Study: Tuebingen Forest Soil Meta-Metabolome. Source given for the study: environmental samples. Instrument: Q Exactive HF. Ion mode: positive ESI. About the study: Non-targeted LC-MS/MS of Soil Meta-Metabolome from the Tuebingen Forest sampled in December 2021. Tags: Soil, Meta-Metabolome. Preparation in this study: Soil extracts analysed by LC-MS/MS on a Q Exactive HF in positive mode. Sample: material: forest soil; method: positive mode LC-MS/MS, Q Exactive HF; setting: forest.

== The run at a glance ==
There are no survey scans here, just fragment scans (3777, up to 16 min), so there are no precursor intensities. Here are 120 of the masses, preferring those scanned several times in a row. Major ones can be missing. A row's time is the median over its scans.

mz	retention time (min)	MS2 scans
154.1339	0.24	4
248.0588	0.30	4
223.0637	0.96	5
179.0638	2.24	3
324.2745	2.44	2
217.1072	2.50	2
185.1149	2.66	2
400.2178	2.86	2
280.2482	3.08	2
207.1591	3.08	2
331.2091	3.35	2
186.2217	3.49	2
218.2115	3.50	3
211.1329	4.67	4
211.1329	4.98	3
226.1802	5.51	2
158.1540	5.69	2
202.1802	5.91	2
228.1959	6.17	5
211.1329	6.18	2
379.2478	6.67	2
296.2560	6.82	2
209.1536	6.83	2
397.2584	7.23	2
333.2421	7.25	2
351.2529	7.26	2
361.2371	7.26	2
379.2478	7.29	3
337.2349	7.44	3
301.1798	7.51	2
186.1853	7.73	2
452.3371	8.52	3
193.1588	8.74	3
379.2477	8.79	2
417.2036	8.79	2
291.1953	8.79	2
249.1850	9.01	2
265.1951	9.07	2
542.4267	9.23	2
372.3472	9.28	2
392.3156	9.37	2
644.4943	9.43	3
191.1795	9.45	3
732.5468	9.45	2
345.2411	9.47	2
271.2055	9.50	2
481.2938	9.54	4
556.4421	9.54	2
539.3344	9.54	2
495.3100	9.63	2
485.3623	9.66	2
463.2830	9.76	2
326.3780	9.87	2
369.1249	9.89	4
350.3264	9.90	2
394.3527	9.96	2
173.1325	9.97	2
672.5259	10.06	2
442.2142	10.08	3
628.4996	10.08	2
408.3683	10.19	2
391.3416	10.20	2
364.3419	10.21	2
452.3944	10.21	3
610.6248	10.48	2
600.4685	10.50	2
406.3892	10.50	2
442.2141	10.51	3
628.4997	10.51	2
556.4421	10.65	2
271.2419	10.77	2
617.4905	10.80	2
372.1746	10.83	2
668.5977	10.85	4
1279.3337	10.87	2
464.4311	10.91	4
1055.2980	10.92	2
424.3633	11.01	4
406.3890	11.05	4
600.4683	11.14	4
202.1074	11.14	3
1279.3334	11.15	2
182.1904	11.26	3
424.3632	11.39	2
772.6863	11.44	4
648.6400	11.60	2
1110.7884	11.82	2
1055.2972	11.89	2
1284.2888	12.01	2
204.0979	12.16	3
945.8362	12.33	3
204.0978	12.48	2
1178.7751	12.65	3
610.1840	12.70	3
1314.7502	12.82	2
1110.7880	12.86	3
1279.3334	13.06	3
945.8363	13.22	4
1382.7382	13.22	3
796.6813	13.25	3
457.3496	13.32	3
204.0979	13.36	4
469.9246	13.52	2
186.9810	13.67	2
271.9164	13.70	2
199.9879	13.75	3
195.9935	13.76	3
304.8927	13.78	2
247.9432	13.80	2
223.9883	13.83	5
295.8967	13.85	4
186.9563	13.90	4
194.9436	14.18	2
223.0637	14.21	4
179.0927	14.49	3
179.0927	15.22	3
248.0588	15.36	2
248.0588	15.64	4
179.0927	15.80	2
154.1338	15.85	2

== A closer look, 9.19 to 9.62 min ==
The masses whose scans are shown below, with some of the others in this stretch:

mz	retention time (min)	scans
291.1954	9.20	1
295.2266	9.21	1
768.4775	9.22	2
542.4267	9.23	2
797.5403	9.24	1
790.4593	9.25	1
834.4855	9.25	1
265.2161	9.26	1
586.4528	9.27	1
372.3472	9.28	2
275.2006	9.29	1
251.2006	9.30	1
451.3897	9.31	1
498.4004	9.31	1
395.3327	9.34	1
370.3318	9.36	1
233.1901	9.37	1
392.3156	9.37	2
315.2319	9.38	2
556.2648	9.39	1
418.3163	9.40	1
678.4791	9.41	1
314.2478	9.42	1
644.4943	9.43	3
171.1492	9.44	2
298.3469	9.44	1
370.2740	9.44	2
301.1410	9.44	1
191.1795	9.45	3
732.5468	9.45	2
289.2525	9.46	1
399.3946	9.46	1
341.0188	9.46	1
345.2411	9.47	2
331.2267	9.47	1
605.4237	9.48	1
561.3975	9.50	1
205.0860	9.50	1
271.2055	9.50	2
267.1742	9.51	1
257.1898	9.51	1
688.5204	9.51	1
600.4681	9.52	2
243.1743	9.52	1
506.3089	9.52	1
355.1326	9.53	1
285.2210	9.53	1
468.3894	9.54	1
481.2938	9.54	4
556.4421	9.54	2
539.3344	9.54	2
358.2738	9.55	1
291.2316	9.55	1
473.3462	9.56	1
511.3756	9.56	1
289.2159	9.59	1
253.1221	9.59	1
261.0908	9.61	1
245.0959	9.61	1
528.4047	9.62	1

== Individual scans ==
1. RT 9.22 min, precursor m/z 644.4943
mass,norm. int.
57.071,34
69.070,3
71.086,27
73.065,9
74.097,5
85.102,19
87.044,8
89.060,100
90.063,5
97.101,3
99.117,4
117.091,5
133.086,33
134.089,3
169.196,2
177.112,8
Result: [M+NH4]+ of C32H66O11; a weak lead is CCCCCCCCCCCCOCCOCCOCCOCCOCCOCCOCCOCCOCCOCCO or something close to it. Likely class: Organooxygen compounds.
Peak formulas, by exact mass: 177.112: C8H17O4+; 133.086: C6H13O3+; 117.091: C6H13O2+; 89.060: C4H9O2+; 87.044: C4H7O2+; 85.102: C6H13+; 73.065: C4H9O+; 71.086: C5H11+; 57.071: C4H9+

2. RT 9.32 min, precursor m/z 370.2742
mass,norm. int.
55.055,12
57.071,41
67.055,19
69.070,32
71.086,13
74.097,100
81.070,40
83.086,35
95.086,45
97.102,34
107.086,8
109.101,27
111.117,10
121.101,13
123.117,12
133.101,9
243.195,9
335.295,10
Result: Ion formula C24H36NO2+; adduct and structure open.
Peak formulas, by exact mass: 133.101: C10H13+; 123.117: C9H15+; 121.101: C9H13+; 111.117: C8H15+; 109.101: C8H13+; 107.086: C8H11+; 97.102: C7H13+; 95.086: C7H11+; 83.086: C6H11+; 81.070: C6H9+; 74.097: C4H12N+; 71.086: C5H11+; 69.070: C5H9+; 67.055: C5H7+; 57.071: C4H9+; 55.055: C4H7+

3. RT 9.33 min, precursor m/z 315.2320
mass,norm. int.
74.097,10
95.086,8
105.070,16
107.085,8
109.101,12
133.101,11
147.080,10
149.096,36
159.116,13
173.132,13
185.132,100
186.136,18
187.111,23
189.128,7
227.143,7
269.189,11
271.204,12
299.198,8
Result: C21H31O2+; most likely C21H30O2 as [M+H]+. No structure assigned. Likely class: Prenol lipids.
Peak formulas, by exact mass: 227.143: C16H19O+ (loss of C5H12O); 189.128: C13H17O+ (loss of C8H14O); 187.111: C13H15O+ (loss of C8H16O); 185.132: C14H17+ (loss of C7H14O2); 173.132: C13H17+ (loss of C8H14O2); 149.096: C10H13O+ (loss of C11H18O); 147.080: C10H11O+ (loss of C11H20O); 133.101: C10H13+ (loss of C11H18O2); 109.101: C8H13+; 107.085: C8H11+; 105.070: C8H9+; 95.086: C7H11+
Candidates for C21H30O2 [M+H]+, with the chance of each: Methyl dehydroabietate, COC(=O)C1(C)CCCC2(C)c3ccc(C(C)C)cc3CCC12 0.23; Cc1cc2c(cc1C(C)C)CCC1C(C)(C(=O)O)CCCC21C 0.03; something else 0.74

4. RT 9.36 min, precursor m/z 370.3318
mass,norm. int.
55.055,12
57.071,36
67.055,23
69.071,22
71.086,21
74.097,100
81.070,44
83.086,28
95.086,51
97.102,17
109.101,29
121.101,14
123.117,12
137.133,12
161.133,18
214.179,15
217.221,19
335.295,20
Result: Ion formula C22H44NO3+; adduct and structure open.
Peak formulas, by exact mass: 335.295: C22H39O2+ (loss of H2O + NH3); 161.133: C12H17+; 137.133: C10H17+; 123.117: C9H15+; 121.101: C9H13+; 109.101: C8H13+; 97.102: C7H13+; 95.086: C7H11+; 83.086: C6H11+; 81.070: C6H9+; 71.086: C5H11+; 69.071: C5H9+; 67.055: C5H7+; 57.071: C4H9+; 55.055: C4H7+

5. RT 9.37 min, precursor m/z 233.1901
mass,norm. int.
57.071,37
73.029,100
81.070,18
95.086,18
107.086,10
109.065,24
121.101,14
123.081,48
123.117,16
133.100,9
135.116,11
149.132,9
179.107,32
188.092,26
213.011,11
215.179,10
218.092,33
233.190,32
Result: Ion formula C16H25O+; adduct and structure open.

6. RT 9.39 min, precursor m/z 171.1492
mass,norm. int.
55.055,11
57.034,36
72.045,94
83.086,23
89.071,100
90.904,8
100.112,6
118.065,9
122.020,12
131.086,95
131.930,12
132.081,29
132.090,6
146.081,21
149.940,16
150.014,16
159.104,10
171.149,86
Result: C9H19N2O+; most likely C9H18N2O as [M+H]+. No structure assigned.
Peak formulas, by exact mass: 171.149: precursor; 100.112: C6H14N+ (loss of C3H5NO); 89.071: C3H9N2O+ (loss of C6H10); 83.086: C6H11+ (loss of C3H8N2O); 72.045: C3H6NO+ (loss of C6H13N); 57.034: C3H5O+ (loss of C6H14N2); 55.055: C4H7+ (loss of C5H12N2O)

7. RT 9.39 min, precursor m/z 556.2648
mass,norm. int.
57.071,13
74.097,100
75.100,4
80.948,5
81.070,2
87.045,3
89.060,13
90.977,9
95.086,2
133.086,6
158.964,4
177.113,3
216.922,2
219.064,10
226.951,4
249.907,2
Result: Fragments with one fitting formula: 133.086 C6H13O3+, 89.060 C4H9O2+, 74.097 C4H12N+.

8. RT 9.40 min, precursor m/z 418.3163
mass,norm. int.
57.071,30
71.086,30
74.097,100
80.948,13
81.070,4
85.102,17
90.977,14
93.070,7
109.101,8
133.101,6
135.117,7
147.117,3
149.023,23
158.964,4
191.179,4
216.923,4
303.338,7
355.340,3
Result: Ion formula C22H44NO6+; adduct and structure open.
Peak formulas, by exact mass: 149.023: C8H5O3+; 135.117: C10H15+; 133.101: C10H13+; 109.101: C8H13+; 93.070: C7H9+; 85.102: C6H13+; 81.070: C6H9+; 74.097: C4H12N+; 71.086: C5H11+; 57.071: C4H9+

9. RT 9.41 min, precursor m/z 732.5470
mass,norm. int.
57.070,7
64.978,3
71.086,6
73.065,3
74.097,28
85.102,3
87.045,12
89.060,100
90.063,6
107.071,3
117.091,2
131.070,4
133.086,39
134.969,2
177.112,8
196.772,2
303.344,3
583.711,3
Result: Ion formula C36H78NO13+; adduct and structure open. Likely class: Organooxygen compounds.
Peak formulas, by exact mass: 177.112: C8H17O4+; 133.086: C6H13O3+; 89.060: C4H9O2+; 87.045: C4H7O2+; 71.086: C5H11+; 57.070: C4H9+

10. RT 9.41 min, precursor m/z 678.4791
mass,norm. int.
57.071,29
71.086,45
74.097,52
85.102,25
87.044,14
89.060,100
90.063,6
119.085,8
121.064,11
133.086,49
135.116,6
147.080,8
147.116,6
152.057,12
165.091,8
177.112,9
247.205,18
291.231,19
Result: Ion formula C35H68NO11+; adduct and structure open. Likely class: Phenol ethers.
Peak formulas, by exact mass: 177.112: C8H17O4+; 165.091: C10H13O2+; 147.116: C11H15+; 147.080: C10H11O+; 135.116: C10H15+; 133.086: C6H13O3+; 121.064: C8H9O+; 89.060: C4H9O2+; 87.044: C4H7O2+; 85.102: C6H13+; 71.086: C5H11+; 57.071: C4H9+

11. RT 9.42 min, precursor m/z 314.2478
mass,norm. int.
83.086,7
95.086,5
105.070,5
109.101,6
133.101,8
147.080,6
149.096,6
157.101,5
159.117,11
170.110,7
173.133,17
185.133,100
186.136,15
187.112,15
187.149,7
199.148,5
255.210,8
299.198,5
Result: Ion formula C21H32NO+; adduct and structure open.
Peak formulas, by exact mass: 199.148: C15H19+ (loss of C6H13NO); 187.149: C14H19+ (loss of C7H13NO); 187.112: C13H15O+ (loss of C8H17N); 185.133: C14H17+ (loss of C7H15NO); 173.133: C13H17+ (loss of C8H15NO); 159.117: C12H15+ (loss of C9H17NO); 157.101: C12H13+ (loss of C9H19NO); 149.096: C10H13O+ (loss of C11H19N); 147.080: C10H11O+ (loss of C11H21N); 133.101: C10H13+ (loss of C11H19NO); 109.101: C8H13+; 105.070: C8H9+; 95.086: C7H11+; 83.086: C6H11+

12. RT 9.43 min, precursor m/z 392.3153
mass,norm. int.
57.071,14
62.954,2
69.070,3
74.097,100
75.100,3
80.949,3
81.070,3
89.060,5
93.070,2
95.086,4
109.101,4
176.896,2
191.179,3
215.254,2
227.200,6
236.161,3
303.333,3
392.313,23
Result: Best ion formula, uncertain: C24H42NO3+.
Peak formulas, by exact mass: 392.313: precursor; 74.097: C4H12N+; 57.071: C4H9+

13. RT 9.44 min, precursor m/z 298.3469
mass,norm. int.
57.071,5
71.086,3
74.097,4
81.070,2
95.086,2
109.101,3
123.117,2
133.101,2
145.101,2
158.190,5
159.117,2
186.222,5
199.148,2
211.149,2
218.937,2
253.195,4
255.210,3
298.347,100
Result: Ion formula C20H44N+; adduct and structure open.

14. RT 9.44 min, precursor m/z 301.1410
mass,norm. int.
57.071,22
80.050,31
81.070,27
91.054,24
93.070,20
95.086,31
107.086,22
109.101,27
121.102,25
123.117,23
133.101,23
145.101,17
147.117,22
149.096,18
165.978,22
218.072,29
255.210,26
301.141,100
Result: C16H22NaO4+; most likely C16H22O4 as [M+Na]+. No structure assigned.
Peak formulas, by exact mass: 301.141: precursor; 149.096: C10H13O+ (loss of C6H9NaO3); 147.117: C11H15+ (loss of C5H7NaO4); 145.101: C11H13+ (loss of C5H9NaO4); 133.101: C10H13+ (loss of C6H9NaO4); 123.117: C9H15+ (loss of C7H7NaO4); 121.102: C9H13+ (loss of C7H9NaO4); 109.101: C8H13+ (loss of C8H9NaO4); 107.086: C8H11+ (loss of C8H11NaO4); 95.086: C7H11+; 93.070: C7H9+; 91.054: C7H7+; 81.070: C6H9+; 57.071: C4H9+

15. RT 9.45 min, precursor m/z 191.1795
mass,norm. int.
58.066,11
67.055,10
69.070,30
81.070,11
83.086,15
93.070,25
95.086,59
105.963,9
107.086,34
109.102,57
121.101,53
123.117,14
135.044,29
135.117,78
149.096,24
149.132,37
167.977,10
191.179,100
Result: Ion formula C14H23+; adduct and structure open. May be an in-source fragment.
Peak formulas, by exact mass: 191.179: precursor; 149.132: C11H17+ (loss of C3H6); 135.117: C10H15+ (loss of C4H8); 123.117: C9H15+ (loss of C5H8); 121.101: C9H13+ (loss of C5H10); 109.102: C8H13+ (loss of C6H10); 107.086: C8H11+ (loss of C6H12); 95.086: C7H11+ (loss of C7H12); 93.070: C7H9+ (loss of C7H14); 83.086: C6H11+ (loss of C8H12); 81.070: C6H9+ (loss of C8H14); 69.070: C5H9+ (loss of C9H14); 67.055: C5H7+ (loss of C9H16)

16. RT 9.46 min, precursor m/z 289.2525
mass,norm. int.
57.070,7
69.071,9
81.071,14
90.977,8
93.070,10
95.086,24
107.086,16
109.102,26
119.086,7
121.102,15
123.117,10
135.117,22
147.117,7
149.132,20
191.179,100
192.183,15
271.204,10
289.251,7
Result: Ion formula C20H33O+; adduct and structure open.
Peak formulas, by exact mass: 289.251: precursor; 191.179: C14H23+ (loss of C6H10O); 149.132: C11H17+ (loss of C9H16O); 147.117: C11H15+ (loss of C9H18O); 135.117: C10H15+ (loss of C10H18O); 123.117: C9H15+ (loss of C11H18O); 121.102: C9H13+ (loss of C11H20O); 119.086: C9H11+ (loss of C11H22O); 109.102: C8H13+ (loss of C12H20O); 107.086: C8H11+ (loss of C12H22O); 95.086: C7H11+ (loss of C13H22O); 93.070: C7H9+ (loss of C13H24O); 81.071: C6H9+; 69.071: C5H9+; 57.070: C4H9+

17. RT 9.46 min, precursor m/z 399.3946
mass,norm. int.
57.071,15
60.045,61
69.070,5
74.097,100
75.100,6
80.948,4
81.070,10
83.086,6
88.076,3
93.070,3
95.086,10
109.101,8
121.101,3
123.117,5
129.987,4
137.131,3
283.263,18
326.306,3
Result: Fragments with one fitting formula: 109.101 C8H13+, 95.086 C7H11+, 83.086 C6H11+, 81.070 C6H9+, 74.097 C4H12N+.

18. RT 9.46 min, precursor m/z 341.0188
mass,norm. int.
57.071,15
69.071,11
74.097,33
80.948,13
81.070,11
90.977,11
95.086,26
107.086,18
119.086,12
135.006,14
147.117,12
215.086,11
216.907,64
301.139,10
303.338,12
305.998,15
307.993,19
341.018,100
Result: Fragments with one fitting formula: 119.086 C9H11+, 107.086 C8H11+, 95.086 C7H11+, 81.070 C6H9+.

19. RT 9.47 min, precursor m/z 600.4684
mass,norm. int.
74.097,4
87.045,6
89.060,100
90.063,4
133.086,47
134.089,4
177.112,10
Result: [M+NH4]+ of C30H62O10: Polidocanol, CCCCCCCCCCCCOCCOCCOCCOCCOCCOCCOCCOCCOCCO, or an isomer much like it. Likely class: Organooxygen compounds.
Peak formulas, by exact mass: 177.112: C8H17O4+; 133.086: C6H13O3+; 89.060: C4H9O2+; 87.045: C4H7O2+
Candidates for C30H62O10 [M+NH4]+, with the chance of each: Polidocanol, CCCCCCCCCCCCOCCOCCOCCOCCOCCOCCOCCOCCOCCO 0.44; something else 0.56

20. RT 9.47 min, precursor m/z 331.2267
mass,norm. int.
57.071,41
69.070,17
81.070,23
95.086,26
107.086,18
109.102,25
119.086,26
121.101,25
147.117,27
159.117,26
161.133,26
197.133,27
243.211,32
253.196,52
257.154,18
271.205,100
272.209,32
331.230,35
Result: Ion formula C21H31O3+; adduct and structure open.
Peak formulas, by exact mass: 331.230: precursor; 271.205: C19H27O+ (loss of C2H4O2); 257.154: C17H21O2+ (loss of C4H10O); 253.196: C19H25+ (loss of C2H6O3); 243.211: C18H27+ (loss of C3H4O3); 197.133: C15H17+ (loss of C6H14O3); 161.133: C12H17+ (loss of C9H14O3); 159.117: C12H15+ (loss of C9H16O3); 147.117: C11H15+ (loss of C10H16O3); 121.101: C9H13+; 119.086: C9H11+; 109.102: C8H13+; 107.086: C8H11+; 95.086: C7H11+; 81.070: C6H9+; 69.070: C5H9+; 57.071: C4H9+

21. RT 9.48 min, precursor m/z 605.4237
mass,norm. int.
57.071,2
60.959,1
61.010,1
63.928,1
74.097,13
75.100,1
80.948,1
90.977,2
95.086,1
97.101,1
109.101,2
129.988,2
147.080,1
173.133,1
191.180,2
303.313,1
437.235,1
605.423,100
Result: Comes out with scan 19, and together they fit one molecule, C30H62O10, as [M+NH4]+ there and [M+Na]+ here. The ion is then C30H62NaO10+.

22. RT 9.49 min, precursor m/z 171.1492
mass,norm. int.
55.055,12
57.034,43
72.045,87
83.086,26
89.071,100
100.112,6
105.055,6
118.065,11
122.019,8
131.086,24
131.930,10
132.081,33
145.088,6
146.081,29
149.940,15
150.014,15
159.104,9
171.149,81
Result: C9H19N2O+; most likely C9H18N2O as [M+H]+. No structure assigned.
Peak formulas, by exact mass: 171.149: precursor; 100.112: C6H14N+ (loss of C3H5NO); 89.071: C3H9N2O+ (loss of C6H10); 83.086: C6H11+ (loss of C3H8N2O); 72.045: C3H6NO+ (loss of C6H13N); 57.034: C3H5O+ (loss of C6H14N2); 55.055: C4H7+ (loss of C5H12N2O)

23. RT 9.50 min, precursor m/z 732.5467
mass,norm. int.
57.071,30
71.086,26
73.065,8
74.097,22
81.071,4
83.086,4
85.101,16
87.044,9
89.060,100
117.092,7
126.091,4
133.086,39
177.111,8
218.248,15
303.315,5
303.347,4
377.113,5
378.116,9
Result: Ion formula C36H78NO13+; adduct and structure open. Likely class: Organooxygen compounds.
Peak formulas, by exact mass: 133.086: C6H13O3+; 117.092: C6H13O2+; 89.060: C4H9O2+; 87.044: C4H7O2+; 85.101: C6H13+; 83.086: C6H11+; 73.065: C4H9O+; 71.086: C5H11+; 57.071: C4H9+

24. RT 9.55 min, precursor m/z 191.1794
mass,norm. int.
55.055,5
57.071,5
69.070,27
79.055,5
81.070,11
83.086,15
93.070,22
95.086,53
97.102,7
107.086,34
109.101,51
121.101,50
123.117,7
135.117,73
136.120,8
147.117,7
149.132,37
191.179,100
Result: Ion formula C14H23+; adduct and structure open.
Peak formulas, by exact mass: 191.179: precursor; 149.132: C11H17+ (loss of C3H6); 147.117: C11H15+ (loss of C3H8); 135.117: C10H15+ (loss of C4H8); 123.117: C9H15+ (loss of C5H8); 121.101: C9H13+ (loss of C5H10); 109.101: C8H13+ (loss of C6H10); 107.086: C8H11+ (loss of C6H12); 97.102: C7H13+ (loss of C7H10); 95.086: C7H11+ (loss of C7H12); 93.070: C7H9+ (loss of C7H14); 83.086: C6H11+ (loss of C8H12); 81.070: C6H9+ (loss of C8H14); 79.055: C6H7+ (loss of C8H16); 69.070: C5H9+ (loss of C9H14); 57.071: C4H9+ (loss of C10H14); 55.055: C4H7+ (loss of C10H16)

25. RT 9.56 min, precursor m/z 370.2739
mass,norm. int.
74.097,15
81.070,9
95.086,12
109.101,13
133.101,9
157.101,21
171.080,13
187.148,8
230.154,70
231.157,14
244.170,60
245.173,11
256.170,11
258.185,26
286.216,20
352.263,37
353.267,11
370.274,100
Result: Ion formula C24H36NO2+; adduct and structure open. This scan alone may not settle the call.
Peak formulas, by exact mass: 370.274: precursor; 352.263: C24H34NO+ (loss of H2O); 286.216: C19H28NO+ (loss of C5H8O); 258.185: C17H24NO+ (loss of C7H12O); 256.170: C17H22NO+ (loss of C7H14O); 244.170: C16H22NO+ (loss of C8H14O); 230.154: C15H20NO+ (loss of C9H16O); 187.148: C14H19+ (loss of C10H17NO2); 171.080: C12H11O+ (loss of C12H25NO); 157.101: C12H13+; 133.101: C10H13+; 109.101: C8H13+; 95.086: C7H11+; 81.070: C6H9+; 74.097: C4H12N+

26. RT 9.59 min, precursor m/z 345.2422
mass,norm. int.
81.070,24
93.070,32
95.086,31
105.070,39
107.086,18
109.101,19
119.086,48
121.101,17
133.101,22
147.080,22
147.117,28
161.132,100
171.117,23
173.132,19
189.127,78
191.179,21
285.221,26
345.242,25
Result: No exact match. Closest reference: FA 20:4;O ([M+H-H2O]+ 303.2319), shifted by +42.0106 (+C2H2O). That gives C22H33O3+. The scaffold is a hypothesis.
Peak formulas, by exact mass: 345.242: precursor; 189.127: C13H17O+ (loss of C9H16O2); 173.132: C13H17+ (loss of C9H16O3); 171.117: C13H15+ (loss of C9H18O3); 161.132: C12H17+ (loss of C10H16O3); 147.117: C11H15+ (loss of C11H18O3); 147.080: C10H11O+ (loss of C12H22O2); 133.101: C10H13+; 121.101: C9H13+; 119.086: C9H11+; 109.101: C8H13+; 107.086: C8H11+; 105.070: C8H9+; 95.086: C7H11+; 93.070: C7H9+; 81.070: C6H9+

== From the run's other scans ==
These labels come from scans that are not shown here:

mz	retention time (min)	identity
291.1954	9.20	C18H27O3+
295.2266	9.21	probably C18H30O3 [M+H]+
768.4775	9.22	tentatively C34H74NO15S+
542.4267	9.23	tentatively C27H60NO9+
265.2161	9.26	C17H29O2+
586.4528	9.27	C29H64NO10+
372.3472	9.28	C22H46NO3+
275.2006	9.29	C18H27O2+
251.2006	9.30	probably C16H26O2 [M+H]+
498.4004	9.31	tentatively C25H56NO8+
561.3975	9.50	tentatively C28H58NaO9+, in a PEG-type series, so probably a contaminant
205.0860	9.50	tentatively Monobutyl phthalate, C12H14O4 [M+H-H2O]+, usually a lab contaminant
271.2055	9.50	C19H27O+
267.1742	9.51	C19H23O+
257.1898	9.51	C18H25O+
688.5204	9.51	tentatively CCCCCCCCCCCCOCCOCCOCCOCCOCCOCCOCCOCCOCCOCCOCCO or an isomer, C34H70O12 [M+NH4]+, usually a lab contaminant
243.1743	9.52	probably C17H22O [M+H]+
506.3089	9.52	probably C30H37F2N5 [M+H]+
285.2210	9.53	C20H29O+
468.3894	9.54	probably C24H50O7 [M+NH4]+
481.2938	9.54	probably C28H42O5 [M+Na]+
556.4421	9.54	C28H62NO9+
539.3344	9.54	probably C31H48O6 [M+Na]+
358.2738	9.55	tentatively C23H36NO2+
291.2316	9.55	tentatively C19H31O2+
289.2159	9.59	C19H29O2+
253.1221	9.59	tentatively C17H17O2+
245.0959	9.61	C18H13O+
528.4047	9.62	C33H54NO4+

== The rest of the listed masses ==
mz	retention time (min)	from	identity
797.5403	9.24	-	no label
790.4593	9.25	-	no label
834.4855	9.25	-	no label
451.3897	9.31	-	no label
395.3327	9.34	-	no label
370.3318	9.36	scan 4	C22H44NO3+
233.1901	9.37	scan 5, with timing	probably [M+H-H2O]+ of the molecule that gives 251.2006 (C16H26O2)
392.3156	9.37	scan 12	tentatively C24H42NO3+
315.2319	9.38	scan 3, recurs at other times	probably C21H30O2 [M+H]+ (perhaps background, or a peak's tail)
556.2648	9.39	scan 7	no label
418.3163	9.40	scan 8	C22H44NO6+
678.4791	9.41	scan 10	C35H68NO11+
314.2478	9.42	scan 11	C21H32NO+
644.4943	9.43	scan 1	tentatively CCCCCCCCCCCCOCCOCCOCCOCCOCCOCCOCCOCCOCCOCCO or an isomer, C32H66O11 [M+NH4]+, usually a lab contaminant
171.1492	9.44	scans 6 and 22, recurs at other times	probably C9H18N2O [M+H]+ (perhaps background, or a peak's tail)
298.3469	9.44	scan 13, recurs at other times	probably C20H44N+ (perhaps background, or a peak's tail)
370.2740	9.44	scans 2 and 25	C24H36NO2+
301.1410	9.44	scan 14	probably C16H22O4 [M+Na]+
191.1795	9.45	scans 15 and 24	C14H23+
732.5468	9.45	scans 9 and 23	C36H78NO13+
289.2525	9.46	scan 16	C20H33O+
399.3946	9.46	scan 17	no label
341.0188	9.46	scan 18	no label
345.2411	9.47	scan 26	C22H33O3+
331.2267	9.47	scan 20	C21H31O3+
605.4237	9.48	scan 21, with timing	probably [M+Na]+ of the molecule that gives 600.4681 (Polidocanol or an isomer), usually a lab contaminant
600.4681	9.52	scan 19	Polidocanol or an isomer, C30H62O10 [M+NH4]+, usually a lab contaminant
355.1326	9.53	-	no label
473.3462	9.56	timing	probably [M+Na]+ of the molecule that gives 468.3894 (C24H50O7)
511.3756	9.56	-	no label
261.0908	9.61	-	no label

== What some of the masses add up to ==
- At 9.30 min, 2 masses probably come from one molecule, C16H26O2: 251.2006 [M+H]+ and 233.1901 [M+H-H2O]+.
- At 9.52 min, 2 masses probably come from one molecule, Polidocanol or an isomer (C30H62O10), usually a lab contaminant: 600.4681 [M+NH4]+ and 605.4237 [M+Na]+.
- At 9.54 min, 2 masses probably come from one molecule, C24H50O7: 468.3894 [M+NH4]+ and 473.3462 [M+Na]+.